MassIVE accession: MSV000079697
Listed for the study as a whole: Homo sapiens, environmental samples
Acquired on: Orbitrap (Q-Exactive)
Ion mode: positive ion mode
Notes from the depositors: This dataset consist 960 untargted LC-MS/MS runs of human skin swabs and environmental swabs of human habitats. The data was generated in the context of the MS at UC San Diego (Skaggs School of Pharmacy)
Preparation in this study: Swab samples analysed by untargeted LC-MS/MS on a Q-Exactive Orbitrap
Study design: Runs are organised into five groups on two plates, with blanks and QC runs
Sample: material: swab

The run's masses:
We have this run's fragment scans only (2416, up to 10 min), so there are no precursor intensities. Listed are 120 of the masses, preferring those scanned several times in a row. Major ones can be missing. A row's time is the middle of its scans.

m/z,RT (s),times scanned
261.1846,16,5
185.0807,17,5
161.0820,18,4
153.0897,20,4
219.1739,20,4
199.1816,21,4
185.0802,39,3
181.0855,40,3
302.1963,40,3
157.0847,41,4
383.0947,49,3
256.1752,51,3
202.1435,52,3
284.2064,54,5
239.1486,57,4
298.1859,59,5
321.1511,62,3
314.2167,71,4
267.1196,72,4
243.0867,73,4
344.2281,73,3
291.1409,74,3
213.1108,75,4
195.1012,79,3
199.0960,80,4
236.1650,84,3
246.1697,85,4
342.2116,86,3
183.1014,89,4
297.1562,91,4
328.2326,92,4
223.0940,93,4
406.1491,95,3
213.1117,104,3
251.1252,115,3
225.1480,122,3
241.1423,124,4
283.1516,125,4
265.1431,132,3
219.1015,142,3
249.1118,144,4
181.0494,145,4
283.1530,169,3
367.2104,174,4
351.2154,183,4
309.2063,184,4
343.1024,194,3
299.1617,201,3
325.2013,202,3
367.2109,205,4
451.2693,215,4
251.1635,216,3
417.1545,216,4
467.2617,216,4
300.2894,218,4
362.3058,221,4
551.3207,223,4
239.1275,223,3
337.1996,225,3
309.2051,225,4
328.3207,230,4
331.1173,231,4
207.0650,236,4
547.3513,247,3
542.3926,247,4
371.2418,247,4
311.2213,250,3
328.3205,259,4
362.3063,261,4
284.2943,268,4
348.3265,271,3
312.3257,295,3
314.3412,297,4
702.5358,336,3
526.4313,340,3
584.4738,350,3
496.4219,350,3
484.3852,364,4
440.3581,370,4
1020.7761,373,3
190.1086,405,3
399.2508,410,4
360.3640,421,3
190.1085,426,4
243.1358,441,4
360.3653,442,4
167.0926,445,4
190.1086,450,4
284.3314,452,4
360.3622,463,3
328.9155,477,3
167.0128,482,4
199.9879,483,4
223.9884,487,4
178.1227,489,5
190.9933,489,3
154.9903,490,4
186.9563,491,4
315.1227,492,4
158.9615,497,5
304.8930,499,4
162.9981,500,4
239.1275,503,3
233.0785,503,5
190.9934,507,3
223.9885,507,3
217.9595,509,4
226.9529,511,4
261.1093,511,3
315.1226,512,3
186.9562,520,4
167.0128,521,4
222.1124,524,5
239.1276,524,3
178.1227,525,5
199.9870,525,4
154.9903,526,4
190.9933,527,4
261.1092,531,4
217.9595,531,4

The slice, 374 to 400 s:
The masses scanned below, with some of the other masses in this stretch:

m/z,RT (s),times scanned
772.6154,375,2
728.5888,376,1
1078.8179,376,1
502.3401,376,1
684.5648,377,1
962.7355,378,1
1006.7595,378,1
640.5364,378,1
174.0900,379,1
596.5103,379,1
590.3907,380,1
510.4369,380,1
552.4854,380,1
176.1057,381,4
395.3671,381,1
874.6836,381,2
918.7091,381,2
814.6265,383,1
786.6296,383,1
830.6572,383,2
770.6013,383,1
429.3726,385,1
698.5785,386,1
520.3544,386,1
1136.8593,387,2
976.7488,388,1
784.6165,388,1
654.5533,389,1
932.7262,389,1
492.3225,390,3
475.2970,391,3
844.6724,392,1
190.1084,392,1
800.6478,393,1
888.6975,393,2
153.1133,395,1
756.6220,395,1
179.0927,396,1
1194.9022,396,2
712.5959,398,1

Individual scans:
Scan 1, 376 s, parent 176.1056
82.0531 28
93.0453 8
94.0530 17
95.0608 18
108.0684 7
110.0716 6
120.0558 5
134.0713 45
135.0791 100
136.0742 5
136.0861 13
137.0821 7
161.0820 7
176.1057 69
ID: Ion formula probably C11H14NO+. A better scan would help confirm this.

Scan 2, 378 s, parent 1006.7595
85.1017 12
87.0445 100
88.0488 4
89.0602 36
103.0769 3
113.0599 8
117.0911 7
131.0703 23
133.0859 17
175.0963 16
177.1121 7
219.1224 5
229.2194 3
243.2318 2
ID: Low-mass fragments fit 113.0599 C6H9O2+, 89.0602 C4H9O2+, 87.0445 C4H7O2+, 85.1017 C6H13+. Commonly read as 89.0602 (polyethylene glycol unit), though other structures fit. Formula: undetermined. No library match.

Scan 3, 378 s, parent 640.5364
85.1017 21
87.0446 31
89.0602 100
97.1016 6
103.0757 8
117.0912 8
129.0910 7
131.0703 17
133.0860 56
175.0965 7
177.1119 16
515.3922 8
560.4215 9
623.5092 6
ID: Tentatively CCCCCCCCCCCCCCCCCCOCCOCCOCCOCCOCCOCCOCCOCCO or a related isomer (C34H70O9, [M+NH4]+). Class: Organooxygen compounds.

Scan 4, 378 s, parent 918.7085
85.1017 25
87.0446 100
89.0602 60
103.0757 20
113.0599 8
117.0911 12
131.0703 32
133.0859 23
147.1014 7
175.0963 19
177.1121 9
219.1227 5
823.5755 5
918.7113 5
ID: Low-mass fragments fit 113.0599 C6H9O2+, 103.0757 C5H11O2+, 89.0602 C4H9O2+, 87.0446 C4H7O2+, 85.1017 C6H13+. Commonly read as 89.0602 (polyethylene glycol unit), though other structures fit. Formula: undetermined. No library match.

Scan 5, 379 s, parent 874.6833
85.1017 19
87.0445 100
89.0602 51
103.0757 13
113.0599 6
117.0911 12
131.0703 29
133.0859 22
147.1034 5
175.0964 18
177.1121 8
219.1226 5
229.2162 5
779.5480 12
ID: Ion formula probably C45H96NO14+. A better scan would help confirm this.

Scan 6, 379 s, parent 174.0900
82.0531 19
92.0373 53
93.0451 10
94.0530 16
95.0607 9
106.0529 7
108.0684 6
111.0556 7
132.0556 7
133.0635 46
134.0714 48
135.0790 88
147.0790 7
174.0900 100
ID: Low-mass fragments fit 95.0607 C5H7N2+. Formula: undetermined. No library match.

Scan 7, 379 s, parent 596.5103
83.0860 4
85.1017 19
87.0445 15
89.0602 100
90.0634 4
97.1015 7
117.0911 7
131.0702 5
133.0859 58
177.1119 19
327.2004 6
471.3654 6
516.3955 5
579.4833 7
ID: Tentatively CCCCCCCCCCCCCCCCCCOCCOCCOCCOCCOCCOCCOCCO or a related isomer (C32H66O8, [M+NH4]+). Class: Organooxygen compounds.

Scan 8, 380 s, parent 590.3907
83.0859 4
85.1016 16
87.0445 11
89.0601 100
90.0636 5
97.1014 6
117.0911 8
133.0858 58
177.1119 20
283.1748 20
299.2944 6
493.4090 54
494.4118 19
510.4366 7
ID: Ion formula probably C27H60NO10S+.
Chance of each structure for C27H56O10S [M+NH4]+:
CCCCCCCCCCCCCCCOCCOCCOCCOCCOCCOCCOS(=O)(=O)O 0.49
not listed 0.51

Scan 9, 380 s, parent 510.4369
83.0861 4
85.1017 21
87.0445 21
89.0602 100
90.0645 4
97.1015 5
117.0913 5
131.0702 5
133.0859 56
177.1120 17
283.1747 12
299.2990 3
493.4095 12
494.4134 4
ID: Neutral losses: NH3 to 493.4095. Tentatively CCCCCCCCCCCCCCCOCCOCCOCCOCCOCCOCCO or a related isomer (C27H56O7, [M+NH4]+). Class: Organooxygen compounds.

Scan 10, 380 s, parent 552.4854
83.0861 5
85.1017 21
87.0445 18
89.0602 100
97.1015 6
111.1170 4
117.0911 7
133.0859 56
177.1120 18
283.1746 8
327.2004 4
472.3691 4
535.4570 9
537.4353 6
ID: [M+NH4]+ of C30H62O7; probably CCCCCCCCCCCCCCCCCCOCCOCCOCCOCCOCCOCCO or a near isomer. Class: Organooxygen compounds.

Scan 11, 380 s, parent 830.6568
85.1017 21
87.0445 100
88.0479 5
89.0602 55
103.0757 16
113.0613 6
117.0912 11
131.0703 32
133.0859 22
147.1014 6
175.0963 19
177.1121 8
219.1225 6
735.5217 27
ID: Ion C43H92NO13+, likely [M+NH4]+ of C43H88O13; structure open. Class: Organooxygen compounds. A better scan would help confirm this.

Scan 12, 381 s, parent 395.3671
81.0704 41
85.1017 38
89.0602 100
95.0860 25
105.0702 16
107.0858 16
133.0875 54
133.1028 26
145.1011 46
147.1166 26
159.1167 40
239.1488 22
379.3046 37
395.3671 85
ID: Ion C29H47+, likely [M+H-2H2O]+ of C29H50O2; structure open. Class: Steroids and steroid derivatives.

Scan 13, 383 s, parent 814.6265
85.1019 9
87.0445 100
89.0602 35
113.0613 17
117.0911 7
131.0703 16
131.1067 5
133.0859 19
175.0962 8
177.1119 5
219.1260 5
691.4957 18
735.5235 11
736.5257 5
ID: Low-mass fragments fit 89.0602 C4H9O2+, 87.0445 C4H7O2+, 85.1019 C6H13+. Commonly read as 89.0602 (polyethylene glycol unit), though other structures fit. Formula: undetermined. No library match.

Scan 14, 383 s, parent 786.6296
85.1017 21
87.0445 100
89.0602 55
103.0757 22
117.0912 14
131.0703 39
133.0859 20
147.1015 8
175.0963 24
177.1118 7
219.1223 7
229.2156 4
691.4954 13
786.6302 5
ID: Ion formula probably C41H88NO12+. A better scan would help confirm this.

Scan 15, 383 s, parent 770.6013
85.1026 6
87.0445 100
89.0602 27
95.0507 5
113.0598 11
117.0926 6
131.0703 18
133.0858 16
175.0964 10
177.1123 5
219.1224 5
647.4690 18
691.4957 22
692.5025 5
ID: Low-mass fragments fit 89.0602 C4H9O2+, 87.0445 C4H7O2+. Commonly read as 89.0602 (polyethylene glycol unit), though other structures fit. Formula: undetermined. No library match.

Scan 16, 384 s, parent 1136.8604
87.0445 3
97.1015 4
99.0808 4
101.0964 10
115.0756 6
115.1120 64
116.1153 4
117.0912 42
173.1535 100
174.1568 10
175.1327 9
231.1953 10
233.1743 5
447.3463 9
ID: Low-mass fragments fit 117.0912 C6H13O2+, 115.1120 C7H15O+, 115.0756 C6H11O2+, 101.0964 C6H13O+. Formula: undetermined. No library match.

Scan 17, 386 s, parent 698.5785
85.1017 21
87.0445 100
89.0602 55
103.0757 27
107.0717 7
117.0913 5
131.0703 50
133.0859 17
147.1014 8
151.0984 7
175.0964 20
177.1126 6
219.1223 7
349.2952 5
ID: Ion C37H80NO10+, likely [M+NH4]+ of C37H76O10; structure open. A better scan would help confirm this.
Chance of each structure for C37H76O10 [M+NH4]+:
CCCCCCCCCCOCC(C)OCC(C)OCC(C)OCC(C)OCC(C)OCC(C)OCC(C)OCC(C)OCC(C)O (in silico) 0.12
not listed 0.88

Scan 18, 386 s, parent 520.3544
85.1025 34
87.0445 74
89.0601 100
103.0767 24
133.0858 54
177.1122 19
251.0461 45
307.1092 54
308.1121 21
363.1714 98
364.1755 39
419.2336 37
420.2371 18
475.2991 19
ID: Neutral losses: C2H7N to 475.2991. Ion formula probably C30H51NO4P+.

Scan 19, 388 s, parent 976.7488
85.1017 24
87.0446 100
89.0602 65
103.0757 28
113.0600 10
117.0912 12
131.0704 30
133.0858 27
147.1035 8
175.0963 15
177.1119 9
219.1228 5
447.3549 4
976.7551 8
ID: Low-mass fragments fit 117.0912 C6H13O2+, 103.0757 C5H11O2+, 89.0602 C4H9O2+, 87.0446 C4H7O2+, 85.1017 C6H13+. Commonly read as 89.0602 (polyethylene glycol unit), though other structures fit. Formula: undetermined. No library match.

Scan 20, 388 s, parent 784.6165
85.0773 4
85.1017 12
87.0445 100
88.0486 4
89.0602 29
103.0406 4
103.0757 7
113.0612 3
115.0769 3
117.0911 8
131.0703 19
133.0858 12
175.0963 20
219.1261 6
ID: Low-mass fragments fit 103.0757 C5H11O2+, 89.0602 C4H9O2+, 87.0445 C4H7O2+, 85.1017 C6H13+. Commonly read as 89.0602 (polyethylene glycol unit), though other structures fit. Formula: undetermined. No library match.

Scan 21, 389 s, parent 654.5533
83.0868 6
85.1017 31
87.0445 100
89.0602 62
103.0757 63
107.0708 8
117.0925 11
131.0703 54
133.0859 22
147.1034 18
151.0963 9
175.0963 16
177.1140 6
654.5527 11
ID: Tentatively CCCCCCCCCCCCCCCCCCOCCOCCOCCOCCOCCOCCOCCOCCOC or a related isomer (C35H72O9, [M+NH4]+). Class: Organooxygen compounds.
Chance of each structure for C35H72O9 [M+NH4]+:
CCCCCCCCCCCCCCCCCCOCCOCCOCCOCCOCCOCCOCCOCCOC 0.39
not listed 0.61

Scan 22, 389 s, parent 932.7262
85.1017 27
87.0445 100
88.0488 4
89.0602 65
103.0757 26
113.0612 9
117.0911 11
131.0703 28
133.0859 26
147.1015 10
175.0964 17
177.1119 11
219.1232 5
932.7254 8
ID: Ion formula probably C48H102NO15+. A better scan would help confirm this.

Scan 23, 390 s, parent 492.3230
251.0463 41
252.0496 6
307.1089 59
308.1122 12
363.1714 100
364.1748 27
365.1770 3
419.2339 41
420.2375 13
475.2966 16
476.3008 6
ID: Neutral losses: NH3 to 475.2966. [M+NH4]+ of C28H43O4P; best candidate, uncertain: bis(2,4-ditert-butylphenyl) hydrogen phosphate, CC(C)(C)c1ccc(OP(=O)(O)Oc2ccc(C(C)(C)C)cc2C(C)(C)C)c(C(C)(C)C)c1. Class: Organic phosphoric acids and derivatives.
Chance of each structure for C28H43O4P [M+NH4]+:
bis(2,4-ditert-butylphenyl) hydrogen phosphate, CC(C)(C)c1ccc(OP(=O)(O)Oc2ccc(C(C)(C)C)cc2C(C)(C)C)c(C(C)(C)C)c1 0.64
bis(2,6-ditert-butylphenyl) hydrogen phosphate, CC(C)(C)c1cccc(C(C)(C)C)c1OP(=O)(O)Oc1c(C(C)(C)C)cccc1C(C)(C)C 0.04
bis(3,5-ditert-butylphenyl) hydrogen phosphate, CC(C)(C)c1cc(OP(=O)(O)Oc2cc(C(C)(C)C)cc(C(C)(C)C)c2)cc(C(C)(C)C)c1 0.03
not listed 0.29

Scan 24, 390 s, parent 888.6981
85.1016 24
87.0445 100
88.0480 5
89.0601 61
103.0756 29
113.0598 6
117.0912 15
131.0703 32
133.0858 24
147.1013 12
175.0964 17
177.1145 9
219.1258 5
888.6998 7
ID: Low-mass fragments fit 103.0756 C5H11O2+, 89.0601 C4H9O2+, 87.0445 C4H7O2+, 85.1016 C6H13+. Commonly read as 89.0601 (polyethylene glycol unit), though other structures fit. Formula: undetermined. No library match.

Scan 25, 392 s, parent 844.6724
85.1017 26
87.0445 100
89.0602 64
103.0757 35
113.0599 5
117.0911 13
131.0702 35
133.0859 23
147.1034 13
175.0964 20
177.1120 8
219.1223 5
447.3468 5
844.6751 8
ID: Ion C44H94NO13+, likely [M+NH4]+ of C44H90O13; structure open. Class: Organooxygen compounds. A better scan would help confirm this.

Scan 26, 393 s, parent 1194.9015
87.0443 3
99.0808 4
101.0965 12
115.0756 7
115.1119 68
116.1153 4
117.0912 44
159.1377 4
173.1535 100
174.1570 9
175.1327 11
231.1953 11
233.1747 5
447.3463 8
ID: Low-mass fragments fit 115.1119 C7H15O+, 115.0756 C6H11O2+, 101.0965 C6H13O+. Formula: undetermined. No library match.

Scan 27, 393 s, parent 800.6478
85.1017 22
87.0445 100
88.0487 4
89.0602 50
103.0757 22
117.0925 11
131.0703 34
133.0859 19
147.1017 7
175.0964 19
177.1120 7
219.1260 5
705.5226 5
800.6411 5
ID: Ion C42H90NO12+, likely [M+NH4]+ of C42H86O12; structure open. A better scan would help confirm this.
Chance of each structure for C42H86O12 [M+NH4]+:
CCCCCCCCCCCCCCOCC(C)OCC(C)OCC(C)OCC(C)OCC(C)OCC(C)OCCOCCOCCOCCOCCO 0.18
not listed 0.82

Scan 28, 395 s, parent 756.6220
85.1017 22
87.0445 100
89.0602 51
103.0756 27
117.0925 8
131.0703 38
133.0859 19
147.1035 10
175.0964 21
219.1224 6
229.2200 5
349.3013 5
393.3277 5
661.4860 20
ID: Ion formula probably C40H86NO11+. A better scan would help confirm this.

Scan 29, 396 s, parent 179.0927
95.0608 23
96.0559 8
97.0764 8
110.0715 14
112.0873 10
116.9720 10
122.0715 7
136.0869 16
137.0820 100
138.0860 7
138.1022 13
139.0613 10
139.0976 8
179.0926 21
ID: Neutral losses: C2H2O to 137.0820, HNCO to 136.0869. Ion C8H11N4O+, likely [M+H]+ of C8H10N4O; structure open.

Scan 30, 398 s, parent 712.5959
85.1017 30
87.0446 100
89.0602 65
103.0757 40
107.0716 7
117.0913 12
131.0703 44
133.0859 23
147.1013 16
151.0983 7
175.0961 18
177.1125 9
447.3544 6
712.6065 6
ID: Ion formula probably C38H82NO10+. A better scan would help confirm this.

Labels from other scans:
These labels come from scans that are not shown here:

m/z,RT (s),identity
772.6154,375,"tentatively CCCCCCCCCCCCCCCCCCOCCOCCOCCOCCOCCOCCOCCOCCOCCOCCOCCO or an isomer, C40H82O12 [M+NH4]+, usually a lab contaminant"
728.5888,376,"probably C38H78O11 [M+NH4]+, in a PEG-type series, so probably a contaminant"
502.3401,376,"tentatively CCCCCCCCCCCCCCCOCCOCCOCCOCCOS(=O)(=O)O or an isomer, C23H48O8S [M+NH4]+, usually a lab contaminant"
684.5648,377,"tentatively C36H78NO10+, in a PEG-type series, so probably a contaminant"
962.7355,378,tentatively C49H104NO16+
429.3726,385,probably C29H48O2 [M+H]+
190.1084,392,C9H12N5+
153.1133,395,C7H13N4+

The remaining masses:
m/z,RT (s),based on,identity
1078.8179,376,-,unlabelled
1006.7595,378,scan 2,unlabelled
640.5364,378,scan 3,"tentatively CCCCCCCCCCCCCCCCCCOCCOCCOCCOCCOCCOCCOCCOCCO or an isomer, C34H70O9 [M+NH4]+, usually a lab contaminant"
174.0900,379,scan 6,unlabelled
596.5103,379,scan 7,"tentatively CCCCCCCCCCCCCCCCCCOCCOCCOCCOCCOCCOCCOCCO or an isomer, C32H66O8 [M+NH4]+, usually a lab contaminant"
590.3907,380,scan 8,tentatively C27H60NO10S+
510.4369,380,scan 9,"tentatively CCCCCCCCCCCCCCCOCCOCCOCCOCCOCCOCCO or an isomer, C27H56O7 [M+NH4]+, usually a lab contaminant"
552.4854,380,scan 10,"likely CCCCCCCCCCCCCCCCCCOCCOCCOCCOCCOCCOCCO or an isomer, C30H62O7 [M+NH4]+, usually a lab contaminant"
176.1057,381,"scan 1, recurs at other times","tentatively C11H14NO+ (perhaps background, or a peak's tail)"
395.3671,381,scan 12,probably C29H50O2 [M+H-2H2O]+
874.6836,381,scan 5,tentatively C45H96NO14+
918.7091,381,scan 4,unlabelled
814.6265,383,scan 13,unlabelled
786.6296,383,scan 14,tentatively C41H88NO12+
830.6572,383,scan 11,probably C43H88O13 [M+NH4]+
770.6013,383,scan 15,unlabelled
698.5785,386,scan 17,probably C37H76O10 [M+NH4]+
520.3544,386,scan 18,tentatively C30H51NO4P+
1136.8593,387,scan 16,unlabelled
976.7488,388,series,"probably a PEG-type polymer or detergent, one of a series 44.026 Da apart in neutral mass"
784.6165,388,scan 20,unlabelled
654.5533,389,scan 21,"tentatively CCCCCCCCCCCCCCCCCCOCCOCCOCCOCCOCCOCCOCCOCCOC or an isomer, C35H72O9 [M+NH4]+, usually a lab contaminant"
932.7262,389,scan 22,"tentatively C48H102NO15+, in a PEG-type series, so probably a contaminant"
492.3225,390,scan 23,"tentatively bis(2,4-ditert-butylphenyl) hydrogen phosphate, C28H43O4P [M+NH4]+, usually a lab contaminant"
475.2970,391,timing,"probably [M+H]+ of the molecule that gives 492.3225 (C28H43O4P), usually a lab contaminant"
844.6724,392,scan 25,"probably C44H90O13 [M+NH4]+, in a PEG-type series, so probably a contaminant"
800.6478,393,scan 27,"probably C42H86O12 [M+NH4]+, in a PEG-type series, so probably a contaminant"
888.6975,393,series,"probably a PEG-type polymer or detergent, one of a series 44.026 Da apart in neutral mass"
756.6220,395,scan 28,"tentatively C40H86NO11+, in a PEG-type series, so probably a contaminant"
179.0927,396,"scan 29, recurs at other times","probably C8H10N4O [M+H]+ (perhaps background, or a peak's tail)"
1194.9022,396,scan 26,unlabelled
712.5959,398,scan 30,"tentatively C38H82NO10+, in a PEG-type series, so probably a contaminant"

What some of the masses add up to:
- At 390 s, 2 masses probably come from one molecule, tentatively bis(2,4-ditert-butylphenyl) hydrogen phosphate (C28H43O4P), usually a lab contaminant: 492.3225 [M+NH4]+ and 475.2970 [M+H]+.